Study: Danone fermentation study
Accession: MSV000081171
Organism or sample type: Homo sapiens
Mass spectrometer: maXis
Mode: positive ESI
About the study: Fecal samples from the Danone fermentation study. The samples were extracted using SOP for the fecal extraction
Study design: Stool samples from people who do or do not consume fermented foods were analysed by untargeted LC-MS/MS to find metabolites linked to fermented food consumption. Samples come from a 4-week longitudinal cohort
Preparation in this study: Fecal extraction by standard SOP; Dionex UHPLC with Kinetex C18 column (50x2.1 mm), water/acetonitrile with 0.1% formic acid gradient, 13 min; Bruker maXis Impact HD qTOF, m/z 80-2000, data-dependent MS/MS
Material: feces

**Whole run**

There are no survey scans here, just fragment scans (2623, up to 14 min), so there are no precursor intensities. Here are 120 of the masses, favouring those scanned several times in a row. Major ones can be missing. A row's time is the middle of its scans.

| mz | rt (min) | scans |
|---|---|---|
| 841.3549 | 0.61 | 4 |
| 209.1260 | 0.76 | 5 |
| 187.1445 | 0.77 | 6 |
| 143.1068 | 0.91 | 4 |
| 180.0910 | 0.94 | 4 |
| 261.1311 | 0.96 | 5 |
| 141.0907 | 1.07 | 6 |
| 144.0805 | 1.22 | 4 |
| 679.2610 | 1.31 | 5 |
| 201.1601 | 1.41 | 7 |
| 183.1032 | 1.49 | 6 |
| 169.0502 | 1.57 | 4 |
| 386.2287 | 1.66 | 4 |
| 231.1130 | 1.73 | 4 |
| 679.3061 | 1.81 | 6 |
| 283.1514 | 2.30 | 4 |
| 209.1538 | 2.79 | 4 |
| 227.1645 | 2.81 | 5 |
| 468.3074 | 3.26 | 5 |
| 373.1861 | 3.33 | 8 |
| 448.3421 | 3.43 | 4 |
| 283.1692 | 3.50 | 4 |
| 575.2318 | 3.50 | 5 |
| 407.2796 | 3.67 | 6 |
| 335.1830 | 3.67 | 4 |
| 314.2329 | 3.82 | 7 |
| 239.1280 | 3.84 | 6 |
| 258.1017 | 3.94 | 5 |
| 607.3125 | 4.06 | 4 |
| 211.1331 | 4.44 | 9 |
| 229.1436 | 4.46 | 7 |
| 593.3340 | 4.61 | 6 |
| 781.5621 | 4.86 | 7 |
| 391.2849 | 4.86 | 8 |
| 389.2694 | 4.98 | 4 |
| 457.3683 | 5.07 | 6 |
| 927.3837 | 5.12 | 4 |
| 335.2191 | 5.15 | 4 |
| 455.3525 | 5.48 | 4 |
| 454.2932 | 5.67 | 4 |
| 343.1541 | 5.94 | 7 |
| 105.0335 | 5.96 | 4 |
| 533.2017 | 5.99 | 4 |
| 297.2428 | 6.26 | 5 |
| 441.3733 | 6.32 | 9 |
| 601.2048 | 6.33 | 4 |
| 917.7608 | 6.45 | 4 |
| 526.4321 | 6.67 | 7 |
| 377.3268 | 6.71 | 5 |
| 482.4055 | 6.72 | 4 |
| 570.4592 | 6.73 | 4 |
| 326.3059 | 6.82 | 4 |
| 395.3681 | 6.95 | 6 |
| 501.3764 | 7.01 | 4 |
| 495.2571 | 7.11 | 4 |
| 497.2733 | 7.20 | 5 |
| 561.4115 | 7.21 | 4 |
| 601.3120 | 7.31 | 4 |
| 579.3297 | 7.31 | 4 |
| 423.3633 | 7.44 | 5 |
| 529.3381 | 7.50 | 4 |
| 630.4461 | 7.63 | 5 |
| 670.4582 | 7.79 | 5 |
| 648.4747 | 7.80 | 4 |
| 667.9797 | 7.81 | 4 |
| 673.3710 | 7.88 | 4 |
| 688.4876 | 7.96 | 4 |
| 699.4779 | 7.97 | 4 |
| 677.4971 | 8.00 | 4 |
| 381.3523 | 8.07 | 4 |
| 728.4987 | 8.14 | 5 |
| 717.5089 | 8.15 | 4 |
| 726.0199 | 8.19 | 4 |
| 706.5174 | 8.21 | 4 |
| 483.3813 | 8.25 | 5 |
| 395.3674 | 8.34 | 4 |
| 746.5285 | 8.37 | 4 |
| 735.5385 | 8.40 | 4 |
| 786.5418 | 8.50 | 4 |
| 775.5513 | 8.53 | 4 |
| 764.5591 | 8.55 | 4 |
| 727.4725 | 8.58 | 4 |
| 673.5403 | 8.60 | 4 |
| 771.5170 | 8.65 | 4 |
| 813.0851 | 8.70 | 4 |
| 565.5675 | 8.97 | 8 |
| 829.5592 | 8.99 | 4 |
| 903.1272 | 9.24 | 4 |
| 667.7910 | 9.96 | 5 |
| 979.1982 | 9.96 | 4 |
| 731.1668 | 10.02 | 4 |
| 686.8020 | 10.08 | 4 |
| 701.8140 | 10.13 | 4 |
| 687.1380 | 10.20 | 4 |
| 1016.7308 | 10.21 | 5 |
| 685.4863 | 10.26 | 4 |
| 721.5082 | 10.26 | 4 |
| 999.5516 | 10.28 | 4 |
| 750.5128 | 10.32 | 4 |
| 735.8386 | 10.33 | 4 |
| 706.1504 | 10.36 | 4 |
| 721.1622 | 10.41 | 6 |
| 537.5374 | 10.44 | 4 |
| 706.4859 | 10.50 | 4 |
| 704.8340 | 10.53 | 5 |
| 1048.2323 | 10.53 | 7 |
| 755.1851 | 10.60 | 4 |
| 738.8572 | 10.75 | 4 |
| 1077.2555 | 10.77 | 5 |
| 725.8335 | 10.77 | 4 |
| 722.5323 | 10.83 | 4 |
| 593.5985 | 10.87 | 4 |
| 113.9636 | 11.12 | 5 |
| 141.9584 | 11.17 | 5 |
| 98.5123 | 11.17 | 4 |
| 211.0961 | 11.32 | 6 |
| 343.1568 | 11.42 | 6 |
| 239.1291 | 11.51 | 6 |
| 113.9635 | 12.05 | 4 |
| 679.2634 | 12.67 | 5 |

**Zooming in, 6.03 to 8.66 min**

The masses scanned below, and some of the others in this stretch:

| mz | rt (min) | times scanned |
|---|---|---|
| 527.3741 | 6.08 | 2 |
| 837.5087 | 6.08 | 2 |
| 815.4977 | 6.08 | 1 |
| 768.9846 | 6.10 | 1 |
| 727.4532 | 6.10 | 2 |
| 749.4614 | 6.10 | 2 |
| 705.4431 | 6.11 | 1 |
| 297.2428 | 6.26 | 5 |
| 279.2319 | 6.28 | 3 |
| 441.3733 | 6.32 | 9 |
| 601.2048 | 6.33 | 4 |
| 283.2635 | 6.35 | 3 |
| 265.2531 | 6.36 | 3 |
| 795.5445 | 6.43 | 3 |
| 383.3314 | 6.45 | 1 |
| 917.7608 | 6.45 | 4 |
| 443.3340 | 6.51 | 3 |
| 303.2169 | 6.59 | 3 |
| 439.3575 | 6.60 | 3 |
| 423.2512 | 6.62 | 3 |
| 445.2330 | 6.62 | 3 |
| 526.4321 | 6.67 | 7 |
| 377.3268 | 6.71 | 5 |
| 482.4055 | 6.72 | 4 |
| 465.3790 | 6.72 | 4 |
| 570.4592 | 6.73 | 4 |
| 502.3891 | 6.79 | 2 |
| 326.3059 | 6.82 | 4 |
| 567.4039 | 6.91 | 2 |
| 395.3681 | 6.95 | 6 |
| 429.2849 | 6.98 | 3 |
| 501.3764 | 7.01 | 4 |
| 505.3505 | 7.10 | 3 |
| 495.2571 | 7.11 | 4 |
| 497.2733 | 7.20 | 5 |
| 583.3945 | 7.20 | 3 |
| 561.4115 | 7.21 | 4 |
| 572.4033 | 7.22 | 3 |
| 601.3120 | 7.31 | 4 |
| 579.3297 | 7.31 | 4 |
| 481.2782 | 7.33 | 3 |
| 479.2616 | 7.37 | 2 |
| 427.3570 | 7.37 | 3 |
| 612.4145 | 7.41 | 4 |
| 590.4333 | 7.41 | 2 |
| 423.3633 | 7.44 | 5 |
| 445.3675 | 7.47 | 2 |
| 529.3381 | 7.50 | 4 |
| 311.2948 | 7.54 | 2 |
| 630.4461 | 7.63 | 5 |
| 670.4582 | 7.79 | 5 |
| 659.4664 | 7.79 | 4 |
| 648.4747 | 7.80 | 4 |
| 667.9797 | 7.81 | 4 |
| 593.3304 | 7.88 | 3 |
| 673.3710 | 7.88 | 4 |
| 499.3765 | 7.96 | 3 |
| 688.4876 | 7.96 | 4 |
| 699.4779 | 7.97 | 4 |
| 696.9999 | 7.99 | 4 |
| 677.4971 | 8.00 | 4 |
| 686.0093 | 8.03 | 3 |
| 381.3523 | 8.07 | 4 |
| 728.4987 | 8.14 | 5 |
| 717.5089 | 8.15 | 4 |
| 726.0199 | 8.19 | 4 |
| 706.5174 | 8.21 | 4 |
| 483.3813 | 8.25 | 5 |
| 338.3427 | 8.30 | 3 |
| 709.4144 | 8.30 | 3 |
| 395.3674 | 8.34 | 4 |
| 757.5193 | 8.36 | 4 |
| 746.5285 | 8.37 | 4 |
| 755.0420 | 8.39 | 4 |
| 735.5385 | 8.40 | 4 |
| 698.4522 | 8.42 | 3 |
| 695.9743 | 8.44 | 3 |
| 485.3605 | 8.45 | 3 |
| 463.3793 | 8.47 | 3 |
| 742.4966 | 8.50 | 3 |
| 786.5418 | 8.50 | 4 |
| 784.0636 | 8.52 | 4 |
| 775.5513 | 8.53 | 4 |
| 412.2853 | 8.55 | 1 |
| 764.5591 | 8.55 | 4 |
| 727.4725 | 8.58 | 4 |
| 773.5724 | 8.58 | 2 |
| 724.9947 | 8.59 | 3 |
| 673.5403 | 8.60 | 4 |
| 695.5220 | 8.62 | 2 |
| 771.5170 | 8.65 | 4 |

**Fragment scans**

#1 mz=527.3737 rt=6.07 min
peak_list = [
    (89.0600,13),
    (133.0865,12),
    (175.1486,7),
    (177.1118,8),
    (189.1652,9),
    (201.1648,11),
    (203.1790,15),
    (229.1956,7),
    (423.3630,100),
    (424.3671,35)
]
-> Ion formula C33H51O5+; adduct and structure open. (p = 0.97).
Annotated peaks: 175.1486: C13H19+; 201.1648: C15H21+; 203.1790: C15H23+; 229.1956: C17H25+; 423.3630: C30H47O+ loss of C3H4O4

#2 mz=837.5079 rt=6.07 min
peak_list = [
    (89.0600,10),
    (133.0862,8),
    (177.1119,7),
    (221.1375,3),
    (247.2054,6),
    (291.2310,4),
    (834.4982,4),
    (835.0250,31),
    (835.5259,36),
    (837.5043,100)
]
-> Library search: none. No confident formula. Low-mass fragments fit 133.0862 C6H13O3+, 89.0600 C4H9O2+. Possible markers: 133.0862 (polyethylene glycol unit), 89.0600 (polyethylene glycol unit).

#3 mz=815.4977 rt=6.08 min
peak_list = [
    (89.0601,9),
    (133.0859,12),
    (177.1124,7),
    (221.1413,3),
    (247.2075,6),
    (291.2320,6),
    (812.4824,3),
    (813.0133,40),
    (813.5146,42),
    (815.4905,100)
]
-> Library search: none. No confident formula. Low-mass fragments fit 133.0859 C6H13O3+, 89.0601 C4H9O2+. Possible markers: 133.0859 (polyethylene glycol unit), 89.0601 (polyethylene glycol unit).

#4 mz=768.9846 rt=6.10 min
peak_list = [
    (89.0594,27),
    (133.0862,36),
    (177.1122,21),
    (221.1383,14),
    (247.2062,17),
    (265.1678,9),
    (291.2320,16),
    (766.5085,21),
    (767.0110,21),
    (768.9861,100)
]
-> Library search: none. No confident formula. Low-mass fragments fit 133.0862 C6H13O3+, 89.0594 C4H9O2+. Possible markers: 133.0862 (polyethylene glycol unit), 89.0594 (polyethylene glycol unit).

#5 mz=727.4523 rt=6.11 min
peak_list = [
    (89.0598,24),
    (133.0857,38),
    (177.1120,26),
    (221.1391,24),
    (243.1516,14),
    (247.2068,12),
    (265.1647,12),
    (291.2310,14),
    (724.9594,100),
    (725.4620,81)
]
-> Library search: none. No confident formula. Low-mass fragments fit 89.0598 C4H9O2+. Possible markers: 89.0598 (polyethylene glycol unit).

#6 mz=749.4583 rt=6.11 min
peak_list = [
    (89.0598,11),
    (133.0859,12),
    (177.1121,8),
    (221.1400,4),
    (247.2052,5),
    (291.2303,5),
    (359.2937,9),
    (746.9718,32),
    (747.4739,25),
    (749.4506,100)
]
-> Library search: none. No confident formula. Low-mass fragments fit 133.0859 C6H13O3+, 89.0598 C4H9O2+. Possible markers: 133.0859 (polyethylene glycol unit), 89.0598 (polyethylene glycol unit).

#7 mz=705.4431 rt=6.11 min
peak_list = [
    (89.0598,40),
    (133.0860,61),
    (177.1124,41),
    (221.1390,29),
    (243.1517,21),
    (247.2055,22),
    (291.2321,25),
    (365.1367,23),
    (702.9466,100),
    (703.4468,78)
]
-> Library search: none. No confident formula. Low-mass fragments fit 133.0860 C6H13O3+, 89.0598 C4H9O2+. Possible markers: 133.0860 (polyethylene glycol unit), 89.0598 (polyethylene glycol unit).

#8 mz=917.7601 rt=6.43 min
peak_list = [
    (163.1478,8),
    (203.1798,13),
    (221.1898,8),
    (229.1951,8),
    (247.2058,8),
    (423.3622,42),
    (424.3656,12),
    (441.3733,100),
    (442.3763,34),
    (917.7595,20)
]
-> Ion formula C60H101O6+; adduct and structure open. (p = 0.97). Likely class: Prenol lipids.
Annotated peaks: 163.1478: C12H19+; 203.1798: C15H23+; 221.1898: C15H25O+; 229.1951: C17H25+; 247.2058: C17H27O+; 423.3622: C30H47O+; 441.3733: C30H49O2+; 917.7595: C60H101O6+ (precursor)

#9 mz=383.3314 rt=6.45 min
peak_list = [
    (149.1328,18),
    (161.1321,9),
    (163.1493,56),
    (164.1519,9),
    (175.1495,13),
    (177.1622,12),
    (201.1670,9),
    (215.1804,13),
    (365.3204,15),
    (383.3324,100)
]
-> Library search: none. No confident formula. Losses from the precursor: H2O to 365.3204. Low-mass fragments fit 161.1321 C12H17+, 149.1328 C11H17+.

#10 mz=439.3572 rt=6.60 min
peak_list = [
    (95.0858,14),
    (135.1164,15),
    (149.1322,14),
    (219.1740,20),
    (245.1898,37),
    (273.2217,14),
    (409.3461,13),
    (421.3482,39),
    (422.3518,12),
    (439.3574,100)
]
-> Ion formula C30H47O2+; adduct and structure open. (p = 1.00).
Annotated peaks: 95.0858: C7H11+; 135.1164: C10H15+; 149.1322: C11H17+; 219.1740: C15H23O+; 245.1898: C17H25O+ loss of C13H22O; 273.2217: C19H29O+ loss of C11H18O; 409.3461: C29H45O+ loss of CH2O; 421.3482: C30H45O+ loss of H2O; 439.3574: C30H47O2+ (precursor)

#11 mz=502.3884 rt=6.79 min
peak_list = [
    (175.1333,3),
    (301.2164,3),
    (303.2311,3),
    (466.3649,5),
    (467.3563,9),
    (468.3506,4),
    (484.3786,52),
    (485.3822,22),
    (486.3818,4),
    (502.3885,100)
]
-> Tentative composition C31H52NO4+. (p = 0.60).
Annotated peaks: 175.1333: C9H19O3+; 301.2164: C20H29O2+; 303.2311: C20H31O2+ loss of C11H21NO2; 484.3786: C31H50NO3+ loss of H2O; 502.3885: C31H52NO4+ (precursor)

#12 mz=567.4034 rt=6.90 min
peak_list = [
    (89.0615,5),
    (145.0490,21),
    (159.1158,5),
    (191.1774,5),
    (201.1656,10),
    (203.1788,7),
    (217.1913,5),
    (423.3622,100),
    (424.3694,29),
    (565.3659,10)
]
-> Ion formula C36H55O5+; adduct and structure open. This scan alone may not settle the call. (p = 0.95).
Ranked candidates: Bevirimat, C=C(C)C1CCC2(C(=O)O)CCC3(C)C(CCC4C5(C)CCC(OC(=O)CC(C)(C)C(=O)O)C(C)(C)C5CCC43C)C12 as [M+H-H2O]+: 0.14; CC(C)C(O)CCC(C)C1CCC2C3C(OC(=O)c4ccccc4)CC4CC5(CCC4(C)C3CCC12C)OCCO5 as [M+H]+: 0.04; not listed: 0.82
Annotated peaks: 145.0490: C6H9O4+; 203.1788: C15H23+; 423.3622: C30H47O+ loss of C6H8O4; 424.3694: C30H48O+•

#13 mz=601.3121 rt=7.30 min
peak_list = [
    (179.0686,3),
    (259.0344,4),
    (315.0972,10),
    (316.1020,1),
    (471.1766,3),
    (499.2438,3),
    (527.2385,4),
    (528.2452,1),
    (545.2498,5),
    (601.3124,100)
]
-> C28H51NaO10P+; most likely C28H51O10P as [M+Na]+. No structure assigned. (p = 0.84).
Annotated peaks: 179.0686: C8H12NaO3+; 259.0344: C8H13NaO6P+; 315.0972: C12H21NaO6P+; 471.1766: C20H33NaO9P+ loss of C8H18O; 527.2385: C24H41NaO9P+ loss of C4H10O; 528.2452: C24H42NaO9P+•; 545.2498: C24H43NaO10P+ loss of C4H8; 601.3124: C28H51NaO10P+ (precursor)

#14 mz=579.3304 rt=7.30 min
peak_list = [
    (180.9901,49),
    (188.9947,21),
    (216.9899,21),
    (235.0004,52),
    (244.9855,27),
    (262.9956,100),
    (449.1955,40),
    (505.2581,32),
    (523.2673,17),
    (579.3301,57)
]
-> Comes out with scan 13, and the two masses fit one molecule, C28H51O10P, as [M+Na]+ there and [M+H]+ here. The ion is then C28H52O10P+.
Annotated peaks: 180.9901: C4H6O6P+; 188.9947: C6H6O5P+; 216.9899: C7H6O6P+; 235.0004: C7H8O7P+; 244.9855: C8H6O7P+; 262.9956: C8H8O8P+; 449.1955: C20H34O9P+ loss of C8H18O; 505.2581: C24H42O9P+ loss of C4H10O; 523.2673: C24H44O10P+ loss of C4H8; 579.3301: C28H52O10P+ (precursor)

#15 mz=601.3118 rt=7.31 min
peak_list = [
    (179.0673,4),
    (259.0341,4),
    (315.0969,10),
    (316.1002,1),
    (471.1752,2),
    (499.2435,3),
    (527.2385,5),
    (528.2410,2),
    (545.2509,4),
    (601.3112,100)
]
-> C28H51NaO10P+; most likely C28H51O10P as [M+Na]+. No structure assigned. (p = 0.84).
Annotated peaks: 179.0673: C8H12NaO3+; 259.0341: C8H13NaO6P+; 315.0969: C12H21NaO6P+; 471.1752: C20H33NaO9P+ loss of C8H18O; 499.2435: C23H41NaO8P+ loss of C5H10O2; 527.2385: C24H41NaO9P+ loss of C4H10O; 545.2509: C24H43NaO10P+ loss of C4H8; 601.3112: C28H51NaO10P+ (precursor)

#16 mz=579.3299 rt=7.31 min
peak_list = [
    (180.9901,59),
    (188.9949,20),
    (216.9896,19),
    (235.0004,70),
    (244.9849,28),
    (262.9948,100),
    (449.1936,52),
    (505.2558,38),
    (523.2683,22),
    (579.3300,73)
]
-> Comes out with scan 13, and the two masses fit one molecule, C28H51O10P, as [M+Na]+ there and [M+H]+ here. The ion is then C28H52O10P+.
Annotated peaks: 180.9901: C4H6O6P+; 188.9949: C6H6O5P+; 216.9896: C7H6O6P+; 235.0004: C7H8O7P+; 244.9849: C8H6O7P+; 262.9948: C8H8O8P+; 449.1936: C20H34O9P+ loss of C8H18O; 505.2558: C24H42O9P+ loss of C4H10O; 523.2683: C24H44O10P+ loss of C4H8; 579.3300: C28H52O10P+ (precursor)

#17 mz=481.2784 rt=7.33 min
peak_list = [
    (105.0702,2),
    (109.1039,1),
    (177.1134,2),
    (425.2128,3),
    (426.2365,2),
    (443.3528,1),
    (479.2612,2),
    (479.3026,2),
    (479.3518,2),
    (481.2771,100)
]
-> Tentative composition C24H42NaO8+. Another ion of the same compound would help confirm this.

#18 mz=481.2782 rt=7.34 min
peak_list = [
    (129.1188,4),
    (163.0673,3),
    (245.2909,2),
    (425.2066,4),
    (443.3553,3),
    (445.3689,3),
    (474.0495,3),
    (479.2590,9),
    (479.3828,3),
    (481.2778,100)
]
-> Ion formula C24H42NaO8+; adduct and structure open. Another ion of the same compound would help confirm this.

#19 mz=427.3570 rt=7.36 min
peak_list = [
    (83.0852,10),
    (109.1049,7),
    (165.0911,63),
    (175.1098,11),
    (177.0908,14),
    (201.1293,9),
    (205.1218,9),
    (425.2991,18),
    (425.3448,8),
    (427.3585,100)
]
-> C29H47O2+; most likely C29H46O2 as [M+H]+. No structure assigned. (p = 0.80).
Ranked candidates for C29H46O2 [M+H]+: CC(C)=CCCC(C)=CCCC(C)CCCC1(C)CCc2c(C)c(O)c(C)c(C)c2O1: 0.22; Cc1c(C)c2c(c(C)c1O)CCC(C)(CCCC(C)CC=CC(C)C=CCC(C)C)O2: 0.10; CC(C)=CCCC(C)CCCC(C)=CCCC1(C)CCc2c(C)c(O)c(C)c(C)c2O1 (in silico): 0.03; not listed: 0.65
Annotated peaks: 83.0852: C6H11+; 165.0911: C10H13O2+; 177.0908: C11H13O2+; 205.1218: C13H17O2+; 427.3585: C29H47O2+ (precursor)

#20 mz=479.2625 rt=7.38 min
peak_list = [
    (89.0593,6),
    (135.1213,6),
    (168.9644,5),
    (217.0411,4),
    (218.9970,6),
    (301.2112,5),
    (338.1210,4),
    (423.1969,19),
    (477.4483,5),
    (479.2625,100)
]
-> Tentative composition C24H40NaO8+. This scan alone may not settle the call.

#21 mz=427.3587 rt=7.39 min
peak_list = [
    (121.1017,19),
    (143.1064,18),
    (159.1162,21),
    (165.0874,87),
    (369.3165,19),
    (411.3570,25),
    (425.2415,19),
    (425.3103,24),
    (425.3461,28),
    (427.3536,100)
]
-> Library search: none. No confident formula. Low-mass fragments fit 121.1017 C9H13+.

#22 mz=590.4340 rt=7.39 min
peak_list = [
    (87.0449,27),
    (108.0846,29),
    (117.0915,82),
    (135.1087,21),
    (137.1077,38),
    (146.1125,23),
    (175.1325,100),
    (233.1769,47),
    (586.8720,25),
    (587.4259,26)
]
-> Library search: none. No confident formula. Low-mass fragments fit 137.1077 C8H13N2+, 117.0915 C6H13O2+.

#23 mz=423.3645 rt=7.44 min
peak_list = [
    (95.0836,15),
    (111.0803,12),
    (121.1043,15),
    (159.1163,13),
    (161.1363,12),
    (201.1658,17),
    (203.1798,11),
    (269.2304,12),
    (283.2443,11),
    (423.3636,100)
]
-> Tentative composition C30H47O+. This scan alone may not settle the call.

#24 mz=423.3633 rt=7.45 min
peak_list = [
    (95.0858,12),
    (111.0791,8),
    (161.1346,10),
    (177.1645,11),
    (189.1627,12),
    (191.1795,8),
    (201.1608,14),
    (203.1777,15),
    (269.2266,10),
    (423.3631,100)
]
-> Tentative composition C30H47O+. This scan alone may not settle the call.

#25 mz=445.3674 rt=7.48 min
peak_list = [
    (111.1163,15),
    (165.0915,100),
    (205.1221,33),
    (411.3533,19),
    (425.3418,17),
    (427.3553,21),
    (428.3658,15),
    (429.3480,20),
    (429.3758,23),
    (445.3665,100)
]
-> Ion formula C29H49O3+; adduct and structure open.

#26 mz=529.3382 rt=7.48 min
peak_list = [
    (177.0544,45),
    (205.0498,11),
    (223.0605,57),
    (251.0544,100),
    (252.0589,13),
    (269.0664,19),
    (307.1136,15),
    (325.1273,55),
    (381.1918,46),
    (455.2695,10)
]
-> Tentative composition C28H49O9+. (p = 0.68).
Annotated peaks: 177.0544: C10H9O3+; 205.0498: C11H9O4+; 223.0605: C11H11O5+; 251.0544: C12H11O6+; 269.0664: C12H13O7+

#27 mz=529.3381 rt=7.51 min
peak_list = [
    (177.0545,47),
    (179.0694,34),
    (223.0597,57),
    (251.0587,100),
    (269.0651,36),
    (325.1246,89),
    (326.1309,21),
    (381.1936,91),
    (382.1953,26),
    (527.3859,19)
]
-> Tentative composition C28H49O9+. This scan alone may not settle the call. Much of the strong signal is not assigned to this ion.

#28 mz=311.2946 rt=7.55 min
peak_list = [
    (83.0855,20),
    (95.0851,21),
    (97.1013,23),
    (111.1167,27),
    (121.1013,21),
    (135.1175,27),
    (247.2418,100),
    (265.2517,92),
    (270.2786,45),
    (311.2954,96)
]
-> Ion formula C20H39O2+; adduct and structure open. Possibly formed in the source. (p = 1.00).
Annotated peaks: 83.0855: C6H11+; 95.0851: C7H11+; 97.1013: C7H13+; 111.1167: C8H15+; 121.1013: C9H13+; 135.1175: C10H15+; 247.2418: C18H31+; 265.2517: C18H33O+ loss of C2H6O; 311.2954: C20H39O2+ (precursor)

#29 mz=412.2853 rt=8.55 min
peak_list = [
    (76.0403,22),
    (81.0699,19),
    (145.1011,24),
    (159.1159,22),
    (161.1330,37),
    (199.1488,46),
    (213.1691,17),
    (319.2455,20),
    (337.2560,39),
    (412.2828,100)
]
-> Ion formula C26H38NO3+; adduct and structure open.

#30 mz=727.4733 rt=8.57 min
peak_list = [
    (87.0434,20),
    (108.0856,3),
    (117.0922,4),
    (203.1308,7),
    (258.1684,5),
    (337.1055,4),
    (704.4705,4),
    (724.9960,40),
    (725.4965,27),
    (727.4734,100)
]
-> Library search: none. No confident formula. Low-mass fragments fit 87.0434 C4H7O2+.

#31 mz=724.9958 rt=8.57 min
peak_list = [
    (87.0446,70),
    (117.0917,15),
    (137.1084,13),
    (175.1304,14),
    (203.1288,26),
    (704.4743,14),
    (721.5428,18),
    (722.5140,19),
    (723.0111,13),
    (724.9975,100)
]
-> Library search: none. No confident formula. Low-mass fragments fit 117.0917 C6H13O2+, 87.0446 C4H7O2+.

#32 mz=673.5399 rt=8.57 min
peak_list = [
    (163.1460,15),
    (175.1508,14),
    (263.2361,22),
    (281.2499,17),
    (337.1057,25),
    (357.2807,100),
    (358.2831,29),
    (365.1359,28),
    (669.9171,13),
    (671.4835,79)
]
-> Tentative composition C42H73O6+.

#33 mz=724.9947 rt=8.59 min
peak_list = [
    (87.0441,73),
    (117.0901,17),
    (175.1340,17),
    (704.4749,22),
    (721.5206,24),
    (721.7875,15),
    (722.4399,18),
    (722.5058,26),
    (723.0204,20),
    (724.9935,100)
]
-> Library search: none. No confident formula. Low-mass fragments fit 87.0441 C4H7O2+.

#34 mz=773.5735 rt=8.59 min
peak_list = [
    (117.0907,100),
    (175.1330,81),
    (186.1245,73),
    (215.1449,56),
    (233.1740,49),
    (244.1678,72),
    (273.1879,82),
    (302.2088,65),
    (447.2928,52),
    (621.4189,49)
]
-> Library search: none. No confident formula.

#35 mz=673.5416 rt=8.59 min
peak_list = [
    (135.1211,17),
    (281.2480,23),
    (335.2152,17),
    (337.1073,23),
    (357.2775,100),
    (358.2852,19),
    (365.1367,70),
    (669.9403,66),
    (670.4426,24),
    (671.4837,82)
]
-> Tentative composition C42H73O6+.

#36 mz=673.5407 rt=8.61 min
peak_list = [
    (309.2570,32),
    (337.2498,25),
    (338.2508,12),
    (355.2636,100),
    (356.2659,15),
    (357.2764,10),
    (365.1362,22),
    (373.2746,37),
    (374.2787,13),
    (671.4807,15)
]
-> Ion formula C42H73O6+; adduct and structure open. This scan alone may not settle the call. (p = 0.96).
Annotated peaks: 309.2570: C23H33+; 355.2636: C24H35O2+; 373.2746: C24H37O3+

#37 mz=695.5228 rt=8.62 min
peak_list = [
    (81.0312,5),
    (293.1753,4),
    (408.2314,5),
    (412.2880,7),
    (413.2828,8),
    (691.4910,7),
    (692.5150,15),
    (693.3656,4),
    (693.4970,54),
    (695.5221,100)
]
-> Ion formula C42H72NaO6+; adduct and structure open. Another ion of the same compound would help confirm this.

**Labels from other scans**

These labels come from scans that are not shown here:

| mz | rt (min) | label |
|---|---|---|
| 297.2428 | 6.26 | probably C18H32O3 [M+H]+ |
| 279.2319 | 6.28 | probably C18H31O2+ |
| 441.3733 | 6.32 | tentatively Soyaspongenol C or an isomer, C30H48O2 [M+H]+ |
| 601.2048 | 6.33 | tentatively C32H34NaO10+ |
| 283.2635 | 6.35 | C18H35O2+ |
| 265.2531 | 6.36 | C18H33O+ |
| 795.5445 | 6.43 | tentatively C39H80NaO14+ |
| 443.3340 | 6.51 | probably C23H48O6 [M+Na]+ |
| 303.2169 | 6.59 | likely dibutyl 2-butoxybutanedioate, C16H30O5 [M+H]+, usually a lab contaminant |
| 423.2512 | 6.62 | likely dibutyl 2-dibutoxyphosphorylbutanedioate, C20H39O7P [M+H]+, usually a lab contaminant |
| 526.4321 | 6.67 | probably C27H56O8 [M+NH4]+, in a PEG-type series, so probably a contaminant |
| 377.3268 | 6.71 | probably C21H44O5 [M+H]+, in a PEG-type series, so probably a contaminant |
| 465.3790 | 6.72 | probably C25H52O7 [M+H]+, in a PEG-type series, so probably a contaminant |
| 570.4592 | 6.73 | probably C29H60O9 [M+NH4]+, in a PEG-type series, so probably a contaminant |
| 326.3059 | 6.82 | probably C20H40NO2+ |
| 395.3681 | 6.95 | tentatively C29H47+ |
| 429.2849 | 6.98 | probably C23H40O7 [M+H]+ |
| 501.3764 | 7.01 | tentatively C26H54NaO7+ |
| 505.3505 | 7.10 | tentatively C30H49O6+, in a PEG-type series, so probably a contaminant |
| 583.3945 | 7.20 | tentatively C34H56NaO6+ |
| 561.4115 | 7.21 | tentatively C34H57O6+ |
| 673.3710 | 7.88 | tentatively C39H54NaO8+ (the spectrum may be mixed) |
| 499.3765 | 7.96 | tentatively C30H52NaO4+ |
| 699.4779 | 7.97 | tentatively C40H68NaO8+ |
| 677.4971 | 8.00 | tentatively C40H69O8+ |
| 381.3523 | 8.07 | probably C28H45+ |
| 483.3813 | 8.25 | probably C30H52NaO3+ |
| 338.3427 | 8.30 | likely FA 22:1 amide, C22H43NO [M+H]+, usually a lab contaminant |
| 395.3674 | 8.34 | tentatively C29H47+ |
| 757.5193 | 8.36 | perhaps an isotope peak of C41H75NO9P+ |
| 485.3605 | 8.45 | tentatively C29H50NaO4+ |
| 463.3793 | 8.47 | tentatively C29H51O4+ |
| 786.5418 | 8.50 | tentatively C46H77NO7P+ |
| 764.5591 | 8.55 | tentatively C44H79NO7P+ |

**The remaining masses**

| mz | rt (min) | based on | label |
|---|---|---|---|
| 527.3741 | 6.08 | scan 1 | C33H51O5+ |
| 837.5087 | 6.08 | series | likely an ethoxylated polymer, in a series with steps of C2H4O |
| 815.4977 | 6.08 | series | likely an ethoxylated polymer, in a series with steps of C2H4O |
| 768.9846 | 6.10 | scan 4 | not assigned |
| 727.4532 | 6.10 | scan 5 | not assigned |
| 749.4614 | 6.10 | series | likely an ethoxylated polymer, in a series with steps of C2H4O |
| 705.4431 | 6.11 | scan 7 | not assigned |
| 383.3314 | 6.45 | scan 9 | not assigned |
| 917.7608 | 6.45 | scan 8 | C60H101O6+ |
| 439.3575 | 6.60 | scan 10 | C30H47O2+ |
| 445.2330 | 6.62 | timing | probably [M+Na]+ of the molecule that gives 423.2512 (likely dibutyl 2-dibutoxyphosphorylbutanedioate), usually a lab contaminant |
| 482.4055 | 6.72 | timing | probably [M+NH4]+ of the molecule that gives 465.3790 (C25H52O7), in a PEG-type series, so probably a contaminant |
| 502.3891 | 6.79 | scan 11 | tentatively C31H52NO4+ |
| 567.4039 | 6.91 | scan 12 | probably C36H55O5+ |
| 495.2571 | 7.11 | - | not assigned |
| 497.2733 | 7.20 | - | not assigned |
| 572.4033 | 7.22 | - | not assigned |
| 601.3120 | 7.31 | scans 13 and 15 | probably C28H51O10P [M+Na]+ |
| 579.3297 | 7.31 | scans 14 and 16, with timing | probably [M+H]+ of the molecule that gives 601.3120 (C28H51O10P) |
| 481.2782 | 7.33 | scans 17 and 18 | tentatively C24H42NaO8+ |
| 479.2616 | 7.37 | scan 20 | tentatively C24H40NaO8+ |
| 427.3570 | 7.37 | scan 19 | probably C29H46O2 [M+H]+ |
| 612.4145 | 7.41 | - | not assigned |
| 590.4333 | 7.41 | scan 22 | not assigned |
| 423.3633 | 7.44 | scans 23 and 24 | tentatively C30H47O+ |
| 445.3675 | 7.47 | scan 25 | probably C29H49O3+ |
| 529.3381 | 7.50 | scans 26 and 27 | tentatively C28H49O9+ |
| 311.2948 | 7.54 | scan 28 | C20H39O2+ |
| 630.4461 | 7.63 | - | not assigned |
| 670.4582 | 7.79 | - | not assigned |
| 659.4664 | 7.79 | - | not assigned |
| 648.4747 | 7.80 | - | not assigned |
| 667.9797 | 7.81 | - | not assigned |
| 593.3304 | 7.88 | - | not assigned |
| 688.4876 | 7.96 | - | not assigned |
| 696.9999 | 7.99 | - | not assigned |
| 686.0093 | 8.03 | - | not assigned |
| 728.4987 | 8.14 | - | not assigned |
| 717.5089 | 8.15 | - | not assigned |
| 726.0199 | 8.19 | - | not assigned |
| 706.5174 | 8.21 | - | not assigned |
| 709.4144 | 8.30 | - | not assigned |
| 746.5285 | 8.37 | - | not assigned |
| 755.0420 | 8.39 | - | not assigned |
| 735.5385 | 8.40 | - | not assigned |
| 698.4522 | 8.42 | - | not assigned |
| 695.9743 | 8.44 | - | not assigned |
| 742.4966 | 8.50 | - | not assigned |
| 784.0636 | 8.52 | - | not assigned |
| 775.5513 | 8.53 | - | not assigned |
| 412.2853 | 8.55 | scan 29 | probably C26H38NO3+ |
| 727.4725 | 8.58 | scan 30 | not assigned |
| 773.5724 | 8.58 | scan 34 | not assigned |
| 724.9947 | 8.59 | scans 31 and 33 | not assigned |
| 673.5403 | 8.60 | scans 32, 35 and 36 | tentatively C42H73O6+ |
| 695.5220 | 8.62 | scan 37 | probably C42H72NaO6+ |
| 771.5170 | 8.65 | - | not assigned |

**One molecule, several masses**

- At 6.62 min, 2 masses probably come from one molecule, likely dibutyl 2-dibutoxyphosphorylbutanedioate (C20H39O7P), usually a lab contaminant: 423.2512 [M+H]+ and 445.2330 [M+Na]+.
- At 6.72 min, 2 masses probably come from one molecule, C25H52O7, in a PEG-type series, so probably a contaminant: 465.3790 [M+H]+ and 482.4055 [M+NH4]+.
- At 7.31 min, 2 masses probably come from one molecule, C28H51O10P: 601.3120 [M+Na]+ and 579.3297 [M+H]+.